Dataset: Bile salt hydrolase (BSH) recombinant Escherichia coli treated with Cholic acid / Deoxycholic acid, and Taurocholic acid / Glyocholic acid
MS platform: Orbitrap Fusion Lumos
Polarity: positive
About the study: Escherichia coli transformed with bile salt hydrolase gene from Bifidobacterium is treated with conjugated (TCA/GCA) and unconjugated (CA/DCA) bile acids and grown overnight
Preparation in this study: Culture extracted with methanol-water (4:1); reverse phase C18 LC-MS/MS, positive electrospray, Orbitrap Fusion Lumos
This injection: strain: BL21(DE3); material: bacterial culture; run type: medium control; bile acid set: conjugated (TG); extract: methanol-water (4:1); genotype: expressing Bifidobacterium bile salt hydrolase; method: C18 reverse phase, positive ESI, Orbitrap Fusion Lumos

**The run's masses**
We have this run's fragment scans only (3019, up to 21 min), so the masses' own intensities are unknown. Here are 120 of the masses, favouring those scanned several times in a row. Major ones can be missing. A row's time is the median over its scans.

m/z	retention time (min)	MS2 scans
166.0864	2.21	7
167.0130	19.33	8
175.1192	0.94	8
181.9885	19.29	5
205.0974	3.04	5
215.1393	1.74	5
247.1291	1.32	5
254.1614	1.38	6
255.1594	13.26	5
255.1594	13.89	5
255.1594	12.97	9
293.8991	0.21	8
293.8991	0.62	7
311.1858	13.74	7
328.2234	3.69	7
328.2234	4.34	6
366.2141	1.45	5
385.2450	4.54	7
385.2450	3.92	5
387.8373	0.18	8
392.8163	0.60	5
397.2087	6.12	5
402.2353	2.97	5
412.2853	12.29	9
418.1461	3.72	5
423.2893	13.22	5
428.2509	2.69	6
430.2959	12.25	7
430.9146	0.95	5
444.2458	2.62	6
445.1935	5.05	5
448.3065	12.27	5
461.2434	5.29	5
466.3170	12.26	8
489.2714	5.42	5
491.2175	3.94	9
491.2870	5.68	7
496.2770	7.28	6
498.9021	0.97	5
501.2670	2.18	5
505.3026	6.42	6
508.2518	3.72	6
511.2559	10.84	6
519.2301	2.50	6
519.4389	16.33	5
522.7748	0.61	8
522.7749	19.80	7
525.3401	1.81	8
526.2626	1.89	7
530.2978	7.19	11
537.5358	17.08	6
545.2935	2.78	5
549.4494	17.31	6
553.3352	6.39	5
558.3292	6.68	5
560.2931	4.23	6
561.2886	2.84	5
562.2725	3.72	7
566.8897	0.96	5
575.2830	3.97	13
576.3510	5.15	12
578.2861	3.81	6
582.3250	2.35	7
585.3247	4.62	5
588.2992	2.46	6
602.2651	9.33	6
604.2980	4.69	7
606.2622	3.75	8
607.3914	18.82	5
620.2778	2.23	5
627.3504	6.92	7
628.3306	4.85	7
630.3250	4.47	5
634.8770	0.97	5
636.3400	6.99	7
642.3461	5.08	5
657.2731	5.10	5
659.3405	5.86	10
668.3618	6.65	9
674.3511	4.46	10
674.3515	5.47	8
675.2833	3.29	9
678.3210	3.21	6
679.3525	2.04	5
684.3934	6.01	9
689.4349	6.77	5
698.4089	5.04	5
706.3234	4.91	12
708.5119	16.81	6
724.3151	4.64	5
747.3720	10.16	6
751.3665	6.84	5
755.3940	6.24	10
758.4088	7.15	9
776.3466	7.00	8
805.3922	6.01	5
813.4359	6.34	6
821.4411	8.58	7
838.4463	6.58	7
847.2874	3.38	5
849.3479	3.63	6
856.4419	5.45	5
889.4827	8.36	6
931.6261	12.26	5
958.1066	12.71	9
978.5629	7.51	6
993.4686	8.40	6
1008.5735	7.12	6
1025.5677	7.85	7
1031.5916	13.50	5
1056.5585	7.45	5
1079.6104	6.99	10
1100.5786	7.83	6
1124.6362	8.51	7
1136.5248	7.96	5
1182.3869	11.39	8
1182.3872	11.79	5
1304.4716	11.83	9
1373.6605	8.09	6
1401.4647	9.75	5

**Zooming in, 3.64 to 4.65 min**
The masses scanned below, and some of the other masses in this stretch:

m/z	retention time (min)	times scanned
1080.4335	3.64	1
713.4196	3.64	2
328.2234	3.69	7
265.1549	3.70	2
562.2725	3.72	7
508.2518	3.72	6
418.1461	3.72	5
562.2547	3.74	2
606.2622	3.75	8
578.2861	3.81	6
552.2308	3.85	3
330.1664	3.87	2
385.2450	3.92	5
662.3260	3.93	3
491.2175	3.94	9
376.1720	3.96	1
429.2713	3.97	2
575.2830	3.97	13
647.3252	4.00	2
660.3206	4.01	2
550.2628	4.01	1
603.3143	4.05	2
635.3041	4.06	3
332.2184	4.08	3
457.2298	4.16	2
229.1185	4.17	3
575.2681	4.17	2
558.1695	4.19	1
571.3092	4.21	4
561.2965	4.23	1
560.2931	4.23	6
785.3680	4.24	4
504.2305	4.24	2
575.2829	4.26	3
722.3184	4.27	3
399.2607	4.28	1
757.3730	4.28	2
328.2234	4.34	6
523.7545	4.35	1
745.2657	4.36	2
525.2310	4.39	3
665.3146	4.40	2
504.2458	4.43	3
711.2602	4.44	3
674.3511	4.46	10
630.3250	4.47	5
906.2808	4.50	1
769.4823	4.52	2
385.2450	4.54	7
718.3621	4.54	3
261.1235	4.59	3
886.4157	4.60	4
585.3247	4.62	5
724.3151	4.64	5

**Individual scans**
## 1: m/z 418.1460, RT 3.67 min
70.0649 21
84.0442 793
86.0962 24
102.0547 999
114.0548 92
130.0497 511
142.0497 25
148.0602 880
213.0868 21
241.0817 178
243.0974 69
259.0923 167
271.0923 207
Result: Likely formula C16H23N3O10 ([M+H]+, ion C16H24N3O10+).
Peaks:
  271.0923: C11H15N2O6+
  259.0923: C10H15N2O6+
  243.0974: C10H15N2O5+
  241.0817: C10H13N2O5+
  130.0497: C5H8NO3+
  114.0548: C5H8NO2+
  102.0547: C4H8NO2+
  84.0442: C4H6NO+

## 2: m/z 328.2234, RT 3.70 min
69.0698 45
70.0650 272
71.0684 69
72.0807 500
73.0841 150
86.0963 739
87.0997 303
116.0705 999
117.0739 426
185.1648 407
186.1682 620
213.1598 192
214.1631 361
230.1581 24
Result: Likely formula C16H29N3O4 ([M+H]+, ion C16H30N3O4+).
Ranked candidates for C16H29N3O4 [M+H]+:
  Ile-Val-Pro, CCC(C)C(N)C(=O)NC(C(=O)N1CCCC1C(=O)O)C(C)C, p=0.10
  Val-Ile-Pro, CCC(C)C(NC(=O)C(N)C(C)C)C(=O)N1CCCC1C(=O)O, p=0.08
  Leu-Val-Pro, CC(C)CC(N)C(=O)NC(C(=O)N1CCCC1C(=O)O)C(C)C, p=0.06
  Val-Leu-Pro, CC(C)CC(NC(=O)C(N)C(C)C)C(=O)N1CCCC1C(=O)O, p=0.04
  something else, p=0.72
Peaks:
  213.1598: C11H21N2O2+
  185.1648: C10H21N2O+
  116.0705: C5H10NO2+
  86.0963: C5H12N+
  72.0807: C4H10N+
  70.0650: C4H8N+
  69.0698: C5H9+

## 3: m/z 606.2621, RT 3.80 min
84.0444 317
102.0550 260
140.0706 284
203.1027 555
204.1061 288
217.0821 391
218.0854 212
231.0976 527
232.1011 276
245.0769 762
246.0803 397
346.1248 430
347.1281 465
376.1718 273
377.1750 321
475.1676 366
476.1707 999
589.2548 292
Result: Likely formula C24H39N5O13 ([M+H]+, ion C24H40N5O13+).
Peaks:
  475.1676: C18H27N4O11+
  376.1718: C15H26N3O8+
  346.1248: C13H20N3O8+
  245.0769: C9H13N2O6+
  231.0976: C9H15N2O5+
  217.0821: C8H13N2O5+
  203.1027: C8H15N2O4+
  140.0706: C7H10NO2+
  102.0550: C4H8NO2+
  84.0444: C4H6NO+

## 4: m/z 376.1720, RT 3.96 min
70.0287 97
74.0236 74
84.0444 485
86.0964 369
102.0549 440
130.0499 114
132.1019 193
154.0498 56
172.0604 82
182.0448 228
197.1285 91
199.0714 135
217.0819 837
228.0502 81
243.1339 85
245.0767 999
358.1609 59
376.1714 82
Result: Likely formula C15H25N3O8 ([M+H]+, ion C15H26N3O8+).
Ranked candidates for C15H25N3O8 [M+H]+:
  Asp-Glu-Ile, CCC(C)C(NC(=O)C(CCC(=O)O)NC(=O)C(N)CC(=O)O)C(=O)O, p=0.09
  Asp-Glu-Leu, CC(C)CC(NC(=O)C(CCC(=O)O)NC(=O)C(N)CC(=O)O)C(=O)O, p=0.08
  something else, p=0.83
Peaks:
  376.1714: C15H26N3O8+ (precursor)
  358.1609: C15H24N3O7+ loss of H2O
  245.0767: C9H13N2O6+
  243.1339: C11H19N2O4+
  228.0502: C9H10NO6+
  217.0819: C8H13N2O5+
  199.0714: C8H11N2O4+
  197.1285: C10H17N2O2+
  182.0448: C8H8NO4+
  172.0604: C7H10NO4+
  154.0498: C7H8NO3+
  132.1019: C6H14NO2+
  130.0499: C5H8NO3+
  102.0549: C4H8NO2+
  86.0964: C5H12N+
  84.0444: C4H6NO+
  74.0236: C2H4NO2+
  70.0287: C3H4NO+

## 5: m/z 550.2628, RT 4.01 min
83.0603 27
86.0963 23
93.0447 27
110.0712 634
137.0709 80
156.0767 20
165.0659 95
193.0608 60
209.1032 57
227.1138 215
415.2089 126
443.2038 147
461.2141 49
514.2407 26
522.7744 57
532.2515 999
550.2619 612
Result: Ion formula probably C24H36N7O8+.
Peaks:
  550.2619: C24H36N7O8+ (precursor)
  532.2515: C24H34N7O7+ loss of H2O
  461.2141: C21H29N6O6+ loss of C3H7NO2
  443.2038: C21H27N6O5+
  415.2089: C20H27N6O4+
  227.1138: C9H15N4O3+
  209.1032: C9H13N4O2+
  193.0608: C9H9N2O3+
  165.0659: C8H9N2O2+
  137.0709: C7H9N2O+
  110.0712: C5H8N3+

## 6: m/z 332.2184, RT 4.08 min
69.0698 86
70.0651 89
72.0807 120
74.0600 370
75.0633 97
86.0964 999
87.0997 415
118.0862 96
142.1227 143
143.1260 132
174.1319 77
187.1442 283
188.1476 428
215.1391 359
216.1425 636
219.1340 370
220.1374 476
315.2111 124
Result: Tentatively Ile-Thr-Val, CCC(C)C(N)C(=O)NC(C(=O)NC(C(=O)O)C(C)C)C(C)O or a related isomer (C15H29N3O5, [M+H]+).
Ranked candidates for C15H29N3O5 [M+H]+:
  Ile-Thr-Val, CCC(C)C(N)C(=O)NC(C(=O)NC(C(=O)O)C(C)C)C(C)O, p=0.25
  something else, p=0.75
Peaks:
  219.1340: C9H19N2O4+
  215.1391: C10H19N2O3+
  187.1442: C9H19N2O2+
  142.1227: C8H16NO+
  118.0862: C5H12NO2+
  86.0964: C5H12N+
  74.0600: C3H8NO+
  72.0807: C4H10N+
  70.0651: C4H8N+
  69.0698: C5H9+

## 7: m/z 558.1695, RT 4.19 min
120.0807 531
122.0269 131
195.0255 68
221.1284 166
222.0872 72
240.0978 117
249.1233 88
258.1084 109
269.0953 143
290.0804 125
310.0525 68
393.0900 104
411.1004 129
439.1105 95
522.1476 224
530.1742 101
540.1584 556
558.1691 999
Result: Likely formula C22H31N5O8S2 ([M+H]+, ion C22H32N5O8S2+). A better scan would help confirm this.
Peaks:
  558.1691: C22H32N5O8S2+ (precursor)
  540.1584: C22H30N5O7S2+ loss of H2O
  530.1742: C21H32N5O7S2+ loss of CO
  522.1476: C22H28N5O6S2+ loss of 2 H2O
  439.1105: C18H23N4O5S2+
  310.0525: C9H16N3O5S2+
  249.1233: C13H17N2O3+
  240.0978: C10H14N3O4+
  222.0872: C10H12N3O3+
  221.1284: C12H17N2O2+
  122.0269: C3H8NO2S+
  120.0807: C8H10N+

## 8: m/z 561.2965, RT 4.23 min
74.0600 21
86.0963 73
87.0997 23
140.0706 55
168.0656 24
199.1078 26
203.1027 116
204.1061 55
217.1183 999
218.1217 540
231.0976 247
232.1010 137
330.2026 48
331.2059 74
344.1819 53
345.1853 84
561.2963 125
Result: Likely formula C24H41N5O10 ([M+H]+, ion C24H42N5O10+). The selected precursor is its M+1 isotope peak.

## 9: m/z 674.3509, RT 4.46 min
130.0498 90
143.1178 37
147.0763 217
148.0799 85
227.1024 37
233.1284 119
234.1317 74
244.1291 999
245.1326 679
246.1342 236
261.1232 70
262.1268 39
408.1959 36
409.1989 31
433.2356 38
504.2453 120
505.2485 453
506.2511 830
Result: Tentatively CC(N)C(=O)NC(C(=O)N1CCCC1C(=O)NC(Cc1ccc(O)cc1)C(=O)N1CCCC1C(=O)NC(CCC(N)=O)C(=O)O)C(C)C or a related isomer (C32H47N7O9, [M+H]+).
Ranked candidates for C32H47N7O9 [M+H]+:
  CC(N)C(=O)NC(C(=O)N1CCCC1C(=O)NC(Cc1ccc(O)cc1)C(=O)N1CCCC1C(=O)NC(CCC(N)=O)C(=O)O)C(C)C, p=0.35
  something else, p=0.65
Peaks:
  505.2485: C19H35N7O9+•
  504.2453: C24H34N5O7+
  261.1232: C14H17N2O3+
  245.1326: C19H17+
  244.1291: C10H18N3O4+
  233.1284: C13H17N2O2+
  147.0763: C5H11N2O3+
  130.0498: C5H8NO3+

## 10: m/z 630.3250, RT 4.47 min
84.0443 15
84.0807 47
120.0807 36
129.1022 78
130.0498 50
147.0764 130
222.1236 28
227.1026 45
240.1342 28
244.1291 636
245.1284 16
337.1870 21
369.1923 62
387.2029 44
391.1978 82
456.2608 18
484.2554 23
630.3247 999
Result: Likely formula C30H43N7O8 ([M+H]+, ion C30H44N7O8+).
Ranked candidates for C30H43N7O8 [M+H]+:
  NCCCCC(NC(=O)C1CCC(=O)N1)C(=O)NC(Cc1ccccc1)C(=O)N1CCCC1C(=O)NC(CCC(N)=O)C(=O)O (in silico), p=0.23
  something else, p=0.77
Peaks:
  630.3247: C30H44N7O8+ (precursor)
  391.1978: C19H27N4O5+
  387.2029: C20H27N4O4+
  369.1923: C20H25N4O3+
  244.1291: C10H18N3O4+
  240.1342: C11H18N3O3+
  227.1026: C10H15N2O4+
  222.1236: C11H16N3O2+
  147.0764: C5H11N2O3+
  130.0498: C5H8NO3+
  129.1022: C6H13N2O+
  120.0807: C8H10N+
  84.0807: C5H10N+

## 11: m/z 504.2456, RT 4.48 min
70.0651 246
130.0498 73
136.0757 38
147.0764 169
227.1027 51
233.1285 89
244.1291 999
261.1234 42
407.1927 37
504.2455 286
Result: Likely formula C24H33N5O7 ([M+H]+, ion C24H34N5O7+).
Ranked candidates for C24H33N5O7 [M+H]+:
  NC(=O)CCC(NC(=O)C1CCCN1C(=O)C(Cc1ccc(O)cc1)NC(=O)C1CCCN1)C(=O)O (in silico), p=0.23
  something else, p=0.77
Peaks:
  504.2455: C24H34N5O7+ (precursor)
  261.1234: C14H17N2O3+
  244.1291: C10H18N3O4+
  233.1285: C13H17N2O2+
  227.1027: C10H15N2O4+
  147.0764: C5H11N2O3+
  130.0498: C5H8NO3+
  70.0651: C4H8N+

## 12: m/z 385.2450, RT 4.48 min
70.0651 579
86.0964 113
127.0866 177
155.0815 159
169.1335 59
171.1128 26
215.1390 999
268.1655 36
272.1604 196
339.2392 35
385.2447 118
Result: The ion is C18H33N4O5+.
Peaks:
  385.2447: C18H33N4O5+ (precursor)
  272.1604: C12H22N3O4+
  215.1390: C10H19N2O3+
  169.1335: C9H17N2O+
  155.0815: C7H11N2O2+
  127.0866: C6H11N2O+
  86.0964: C5H12N+
  70.0651: C4H8N+

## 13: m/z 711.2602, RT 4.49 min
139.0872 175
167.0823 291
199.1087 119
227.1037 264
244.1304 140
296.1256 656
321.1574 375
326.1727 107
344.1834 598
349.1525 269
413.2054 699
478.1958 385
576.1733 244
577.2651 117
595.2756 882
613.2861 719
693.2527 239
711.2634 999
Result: Level 4: C33H37F2N8O6P | [M+H]+.
Peaks:
  711.2634: C33H38F2N8O6P+ (precursor)
  693.2527: C33H36F2N8O5P+ loss of H2O
  613.2861: C33H35F2N8O2+ loss of H3PO4

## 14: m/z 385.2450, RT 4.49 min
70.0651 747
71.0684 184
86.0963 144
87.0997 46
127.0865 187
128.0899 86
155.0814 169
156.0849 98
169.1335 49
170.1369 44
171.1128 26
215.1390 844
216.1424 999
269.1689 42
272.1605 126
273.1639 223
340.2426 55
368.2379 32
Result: Likely formula C18H32N4O5 ([M+H]+, ion C18H33N4O5+). Likely class: Polypeptides.
Ranked candidates for C18H32N4O5 [M+H]+:
  CC(C)CC(N)C(=O)NCC(=O)N1CCCC1C(=O)NC(C(=O)O)C(C)C (in silico), p=0.06
  CCC(C)C(N)C(=O)NCC(=O)N1CCCC1C(=O)NC(C(=O)O)C(C)C (in silico), p=0.04
  something else, p=0.90
Peaks:
  272.1605: C12H22N3O4+
  215.1390: C10H19N2O3+
  169.1335: C9H17N2O+
  155.0814: C7H11N2O2+
  127.0865: C6H11N2O+
  86.0963: C5H12N+
  70.0651: C4H8N+

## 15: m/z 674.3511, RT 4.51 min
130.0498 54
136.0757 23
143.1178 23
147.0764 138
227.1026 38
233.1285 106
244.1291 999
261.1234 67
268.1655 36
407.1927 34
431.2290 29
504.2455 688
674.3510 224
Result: Tentatively CC(N)C(=O)NC(C(=O)N1CCCC1C(=O)NC(Cc1ccc(O)cc1)C(=O)N1CCCC1C(=O)NC(CCC(N)=O)C(=O)O)C(C)C or a related isomer (C32H47N7O9, [M+H]+).
Peaks:
  674.3510: C32H48N7O9+ (precursor)
  504.2455: C24H34N5O7+
  261.1234: C14H17N2O3+
  244.1291: C10H18N3O4+
  233.1285: C13H17N2O2+
  147.0764: C5H11N2O3+
  130.0498: C5H8NO3+

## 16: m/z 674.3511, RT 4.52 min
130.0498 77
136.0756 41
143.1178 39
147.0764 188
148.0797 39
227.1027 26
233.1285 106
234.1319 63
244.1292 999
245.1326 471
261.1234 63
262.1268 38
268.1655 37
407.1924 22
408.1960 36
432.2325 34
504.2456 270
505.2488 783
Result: Tentatively CC(N)C(=O)NC(C(=O)N1CCCC1C(=O)NC(Cc1ccc(O)cc1)C(=O)N1CCCC1C(=O)NC(CCC(N)=O)C(=O)O)C(C)C or a related isomer (C32H47N7O9, [M+H]+).
Ranked candidates for C32H47N7O9 [M+H]+:
  CC(N)C(=O)NC(C(=O)N1CCCC1C(=O)NC(Cc1ccc(O)cc1)C(=O)N1CCCC1C(=O)NC(CCC(N)=O)C(=O)O)C(C)C, p=0.35
  something else, p=0.65
Peaks:
  505.2488: C19H35N7O9+•
  504.2456: C24H34N5O7+
  261.1234: C14H17N2O3+
  244.1292: C10H18N3O4+
  233.1285: C13H17N2O2+
  147.0764: C5H11N2O3+
  136.0756: C8H10NO+
  130.0498: C5H8NO3+

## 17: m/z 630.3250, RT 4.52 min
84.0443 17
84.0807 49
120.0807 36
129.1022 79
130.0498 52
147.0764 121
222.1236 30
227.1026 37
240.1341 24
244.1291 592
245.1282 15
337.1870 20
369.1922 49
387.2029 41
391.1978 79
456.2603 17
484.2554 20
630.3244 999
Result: Likely formula C30H43N7O8 ([M+H]+, ion C30H44N7O8+).
Ranked candidates for C30H43N7O8 [M+H]+:
  NCCCCC(NC(=O)C1CCC(=O)N1)C(=O)NC(Cc1ccccc1)C(=O)N1CCCC1C(=O)NC(CCC(N)=O)C(=O)O (in silico), p=0.23
  something else, p=0.77
Peaks:
  630.3244: C30H44N7O8+ (precursor)
  391.1978: C19H27N4O5+
  387.2029: C20H27N4O4+
  369.1922: C20H25N4O3+
  244.1291: C10H18N3O4+
  240.1341: C11H18N3O3+
  227.1026: C10H15N2O4+
  222.1236: C11H16N3O2+
  147.0764: C5H11N2O3+
  130.0498: C5H8NO3+
  129.1022: C6H13N2O+
  120.0807: C8H10N+
  84.0807: C5H10N+

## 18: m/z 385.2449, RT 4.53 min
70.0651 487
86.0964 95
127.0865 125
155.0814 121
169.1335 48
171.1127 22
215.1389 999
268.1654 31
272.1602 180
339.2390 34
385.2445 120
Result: The ion is C18H33N4O5+.
Peaks:
  385.2445: C18H33N4O5+ (precursor)
  272.1602: C12H22N3O4+
  215.1389: C10H19N2O3+
  169.1335: C9H17N2O+
  155.0814: C7H11N2O2+
  127.0865: C6H11N2O+
  86.0964: C5H12N+
  70.0651: C4H8N+

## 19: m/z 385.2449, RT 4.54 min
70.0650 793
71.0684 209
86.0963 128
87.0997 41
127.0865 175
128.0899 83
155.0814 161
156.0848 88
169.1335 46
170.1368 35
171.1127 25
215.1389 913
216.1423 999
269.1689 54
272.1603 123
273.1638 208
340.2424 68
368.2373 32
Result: Likely formula C18H32N4O5 ([M+H]+, ion C18H33N4O5+).
Ranked candidates for C18H32N4O5 [M+H]+:
  CC(C)CC(N)C(=O)NCC(=O)N1CCCC1C(=O)NC(C(=O)O)C(C)C (in silico), p=0.06
  CCC(C)C(N)C(=O)NCC(=O)N1CCCC1C(=O)NC(C(=O)O)C(C)C (in silico), p=0.04
  something else, p=0.90
Peaks:
  272.1603: C12H22N3O4+
  215.1389: C10H19N2O3+
  169.1335: C9H17N2O+
  155.0814: C7H11N2O2+
  127.0865: C6H11N2O+
  86.0963: C5H12N+
  70.0650: C4H8N+

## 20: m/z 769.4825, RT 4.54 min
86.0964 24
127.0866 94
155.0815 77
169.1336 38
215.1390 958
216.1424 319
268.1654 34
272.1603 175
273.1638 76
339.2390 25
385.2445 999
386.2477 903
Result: Appears at about the same time as scan 14, and the two masses fit one molecule, C18H32N4O5, as [M+H]+ there and [2M+H]+ here. The ion is then C36H65N8O10+.
Peaks:
  386.2477: C27H32NO+
  385.2445: C18H33N4O5+
  272.1603: C12H22N3O4+
  215.1390: C10H19N2O3+
  155.0815: C7H11N2O2+
  127.0866: C6H11N2O+

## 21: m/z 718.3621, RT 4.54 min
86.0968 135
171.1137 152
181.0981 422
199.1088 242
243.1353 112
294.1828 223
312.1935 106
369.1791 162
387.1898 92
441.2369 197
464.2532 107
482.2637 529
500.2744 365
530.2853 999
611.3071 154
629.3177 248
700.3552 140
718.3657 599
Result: Likely formula C30H51N7O13 ([M+H]+, ion C30H52N7O13+).
Peaks:
  718.3657: C30H52N7O13+ (precursor)
  629.3177: C30H43N7O8+•
  530.2853: C28H40N3O7+
  500.2744: C27H38N3O6+
  482.2637: C27H36N3O5+
  464.2532: C27H34N3O4+
  441.2369: C22H35NO8+•
  312.1935: C16H22N7+
  243.1353: C12H15N6+
  171.1137: C8H15N2O2+
  86.0968: C5H12N+

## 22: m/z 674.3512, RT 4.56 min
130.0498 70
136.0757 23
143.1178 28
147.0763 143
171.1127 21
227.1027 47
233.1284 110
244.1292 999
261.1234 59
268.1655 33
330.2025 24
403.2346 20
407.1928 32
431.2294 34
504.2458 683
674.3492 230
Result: Tentatively CC(N)C(=O)NC(C(=O)N1CCCC1C(=O)NC(Cc1ccc(O)cc1)C(=O)N1CCCC1C(=O)NC(CCC(N)=O)C(=O)O)C(C)C or a related isomer (C32H47N7O9, [M+H]+).
Peaks:
  674.3492: C32H48N7O9+ (precursor)
  504.2458: C24H34N5O7+
  261.1234: C14H17N2O3+
  244.1292: C10H18N3O4+
  233.1284: C13H17N2O2+
  227.1027: C10H15N2O4+
  147.0763: C5H11N2O3+
  130.0498: C5H8NO3+

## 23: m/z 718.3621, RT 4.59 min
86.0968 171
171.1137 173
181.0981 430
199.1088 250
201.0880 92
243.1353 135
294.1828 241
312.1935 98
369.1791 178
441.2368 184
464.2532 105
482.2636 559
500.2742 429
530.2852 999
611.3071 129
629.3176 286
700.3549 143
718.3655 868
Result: Likely formula C30H51N7O13 ([M+H]+, ion C30H52N7O13+).
Peaks:
  718.3655: C30H52N7O13+ (precursor)
  629.3176: C30H43N7O8+•
  530.2852: C28H40N3O7+
  500.2742: C27H38N3O6+
  482.2636: C27H36N3O5+
  464.2532: C27H34N3O4+
  441.2368: C22H35NO8+•
  312.1935: C16H22N7+
  243.1353: C12H15N6+
  201.0880: C9H9N6+
  181.0981: C9H13N2O2+
  171.1137: C8H15N2O2+
  86.0968: C5H12N+

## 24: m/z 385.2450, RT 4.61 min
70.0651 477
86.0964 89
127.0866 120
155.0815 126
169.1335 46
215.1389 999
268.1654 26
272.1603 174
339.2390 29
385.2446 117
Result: Likely formula C18H32N4O5 ([M+H]+, ion C18H33N4O5+). Likely class: Polypeptides.
Ranked candidates for C18H32N4O5 [M+H]+:
  CCC(C)C(N)C(=O)NCC(=O)N1CCCC1C(=O)NC(C(=O)O)C(C)C (in silico), p=0.11
  CC(C)CC(N)C(=O)NCC(=O)N1CCCC1C(=O)NC(C(=O)O)C(C)C (in silico), p=0.11
  something else, p=0.78
Peaks:
  385.2446: C18H33N4O5+ (precursor)
  272.1603: C12H22N3O4+
  215.1389: C10H19N2O3+
  169.1335: C9H17N2O+
  155.0815: C7H11N2O2+
  127.0866: C6H11N2O+
  86.0964: C5H12N+
  70.0651: C4H8N+

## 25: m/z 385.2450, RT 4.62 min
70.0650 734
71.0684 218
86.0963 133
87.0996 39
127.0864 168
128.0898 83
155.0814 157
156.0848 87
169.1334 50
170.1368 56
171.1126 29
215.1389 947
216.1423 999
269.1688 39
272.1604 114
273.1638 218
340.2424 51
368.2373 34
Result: Likely formula C18H32N4O5 ([M+H]+, ion C18H33N4O5+).
Ranked candidates for C18H32N4O5 [M+H]+:
  CC(C)CC(N)C(=O)NCC(=O)N1CCCC1C(=O)NC(C(=O)O)C(C)C (in silico), p=0.06
  CCC(C)C(N)C(=O)NCC(=O)N1CCCC1C(=O)NC(C(=O)O)C(C)C (in silico), p=0.04
  something else, p=0.90
Peaks:
  272.1604: C12H22N3O4+
  215.1389: C10H19N2O3+
  169.1334: C9H17N2O+
  155.0814: C7H11N2O2+
  127.0864: C6H11N2O+
  86.0963: C5H12N+
  70.0650: C4H8N+

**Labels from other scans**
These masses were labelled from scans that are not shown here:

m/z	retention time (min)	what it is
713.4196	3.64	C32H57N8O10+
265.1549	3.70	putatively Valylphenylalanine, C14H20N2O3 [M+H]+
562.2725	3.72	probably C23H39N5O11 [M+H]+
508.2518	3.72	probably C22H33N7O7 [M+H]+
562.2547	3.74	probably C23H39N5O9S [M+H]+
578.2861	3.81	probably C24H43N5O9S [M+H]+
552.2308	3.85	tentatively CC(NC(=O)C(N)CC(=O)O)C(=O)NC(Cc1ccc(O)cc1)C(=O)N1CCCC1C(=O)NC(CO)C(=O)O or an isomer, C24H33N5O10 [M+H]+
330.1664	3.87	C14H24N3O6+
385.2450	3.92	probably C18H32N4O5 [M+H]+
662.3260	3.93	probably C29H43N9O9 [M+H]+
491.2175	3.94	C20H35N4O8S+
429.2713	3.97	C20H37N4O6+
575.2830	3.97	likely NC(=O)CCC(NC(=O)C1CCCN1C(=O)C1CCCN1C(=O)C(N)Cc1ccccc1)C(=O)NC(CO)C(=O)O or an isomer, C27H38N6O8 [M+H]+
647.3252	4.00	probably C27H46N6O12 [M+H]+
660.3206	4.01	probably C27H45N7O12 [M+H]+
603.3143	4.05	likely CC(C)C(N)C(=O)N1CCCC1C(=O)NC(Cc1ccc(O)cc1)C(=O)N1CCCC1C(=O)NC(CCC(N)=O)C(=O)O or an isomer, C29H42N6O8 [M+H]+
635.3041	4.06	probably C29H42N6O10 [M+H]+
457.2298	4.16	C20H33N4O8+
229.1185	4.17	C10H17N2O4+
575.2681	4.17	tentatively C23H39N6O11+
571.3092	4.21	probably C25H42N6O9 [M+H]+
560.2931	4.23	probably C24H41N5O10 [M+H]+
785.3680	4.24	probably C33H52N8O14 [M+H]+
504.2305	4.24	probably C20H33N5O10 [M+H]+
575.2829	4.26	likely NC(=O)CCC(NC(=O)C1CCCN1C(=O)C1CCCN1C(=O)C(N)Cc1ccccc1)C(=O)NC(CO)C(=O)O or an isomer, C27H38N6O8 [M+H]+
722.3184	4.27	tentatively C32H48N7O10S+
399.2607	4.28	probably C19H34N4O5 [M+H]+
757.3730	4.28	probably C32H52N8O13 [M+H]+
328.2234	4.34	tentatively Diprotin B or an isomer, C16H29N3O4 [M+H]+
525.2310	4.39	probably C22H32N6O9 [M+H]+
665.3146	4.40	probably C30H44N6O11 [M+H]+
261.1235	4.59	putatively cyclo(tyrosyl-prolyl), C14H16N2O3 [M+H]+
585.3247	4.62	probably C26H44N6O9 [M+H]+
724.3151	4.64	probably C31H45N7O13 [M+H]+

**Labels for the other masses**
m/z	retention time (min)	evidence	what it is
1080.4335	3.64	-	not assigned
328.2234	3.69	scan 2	probably C16H29N3O4 [M+H]+
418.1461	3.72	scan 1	probably C16H23N3O10 [M+H]+
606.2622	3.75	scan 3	probably C24H39N5O13 [M+H]+
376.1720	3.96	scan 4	probably C15H25N3O8 [M+H]+
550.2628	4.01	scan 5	tentatively C24H36N7O8+
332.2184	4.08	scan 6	tentatively Ile-Thr-Val or an isomer, C15H29N3O5 [M+H]+
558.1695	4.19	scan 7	probably C22H31N5O8S2 [M+H]+
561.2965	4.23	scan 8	perhaps an isotope peak of C24H42N5O10+
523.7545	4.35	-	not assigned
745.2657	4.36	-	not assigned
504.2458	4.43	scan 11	probably C24H33N5O7 [M+H]+
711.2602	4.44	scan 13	probably C33H37F2N8O6P [M+H]+
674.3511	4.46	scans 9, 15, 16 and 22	tentatively CC(N)C(=O)NC(C(=O)N1CCCC1C(=O)NC(Cc1ccc(O)cc1)C(=O)N1CCCC1C(=O)NC(CCC(N)=O)C(=O)O)C(C)C or an isomer, C32H47N7O9 [M+H]+
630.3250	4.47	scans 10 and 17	probably C30H43N7O8 [M+H]+
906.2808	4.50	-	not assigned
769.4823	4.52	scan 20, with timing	probably [2M+H]+ of the molecule that gives 385.2450 (C18H32N4O5)
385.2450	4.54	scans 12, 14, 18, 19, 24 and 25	probably C18H32N4O5 [M+H]+
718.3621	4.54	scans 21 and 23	probably C30H51N7O13 [M+H]+
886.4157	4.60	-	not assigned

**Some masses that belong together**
- At 4.54 min, 2 masses probably come from one molecule, C18H32N4O5: 385.2450 [M+H]+ and 769.4823 [2M+H]+.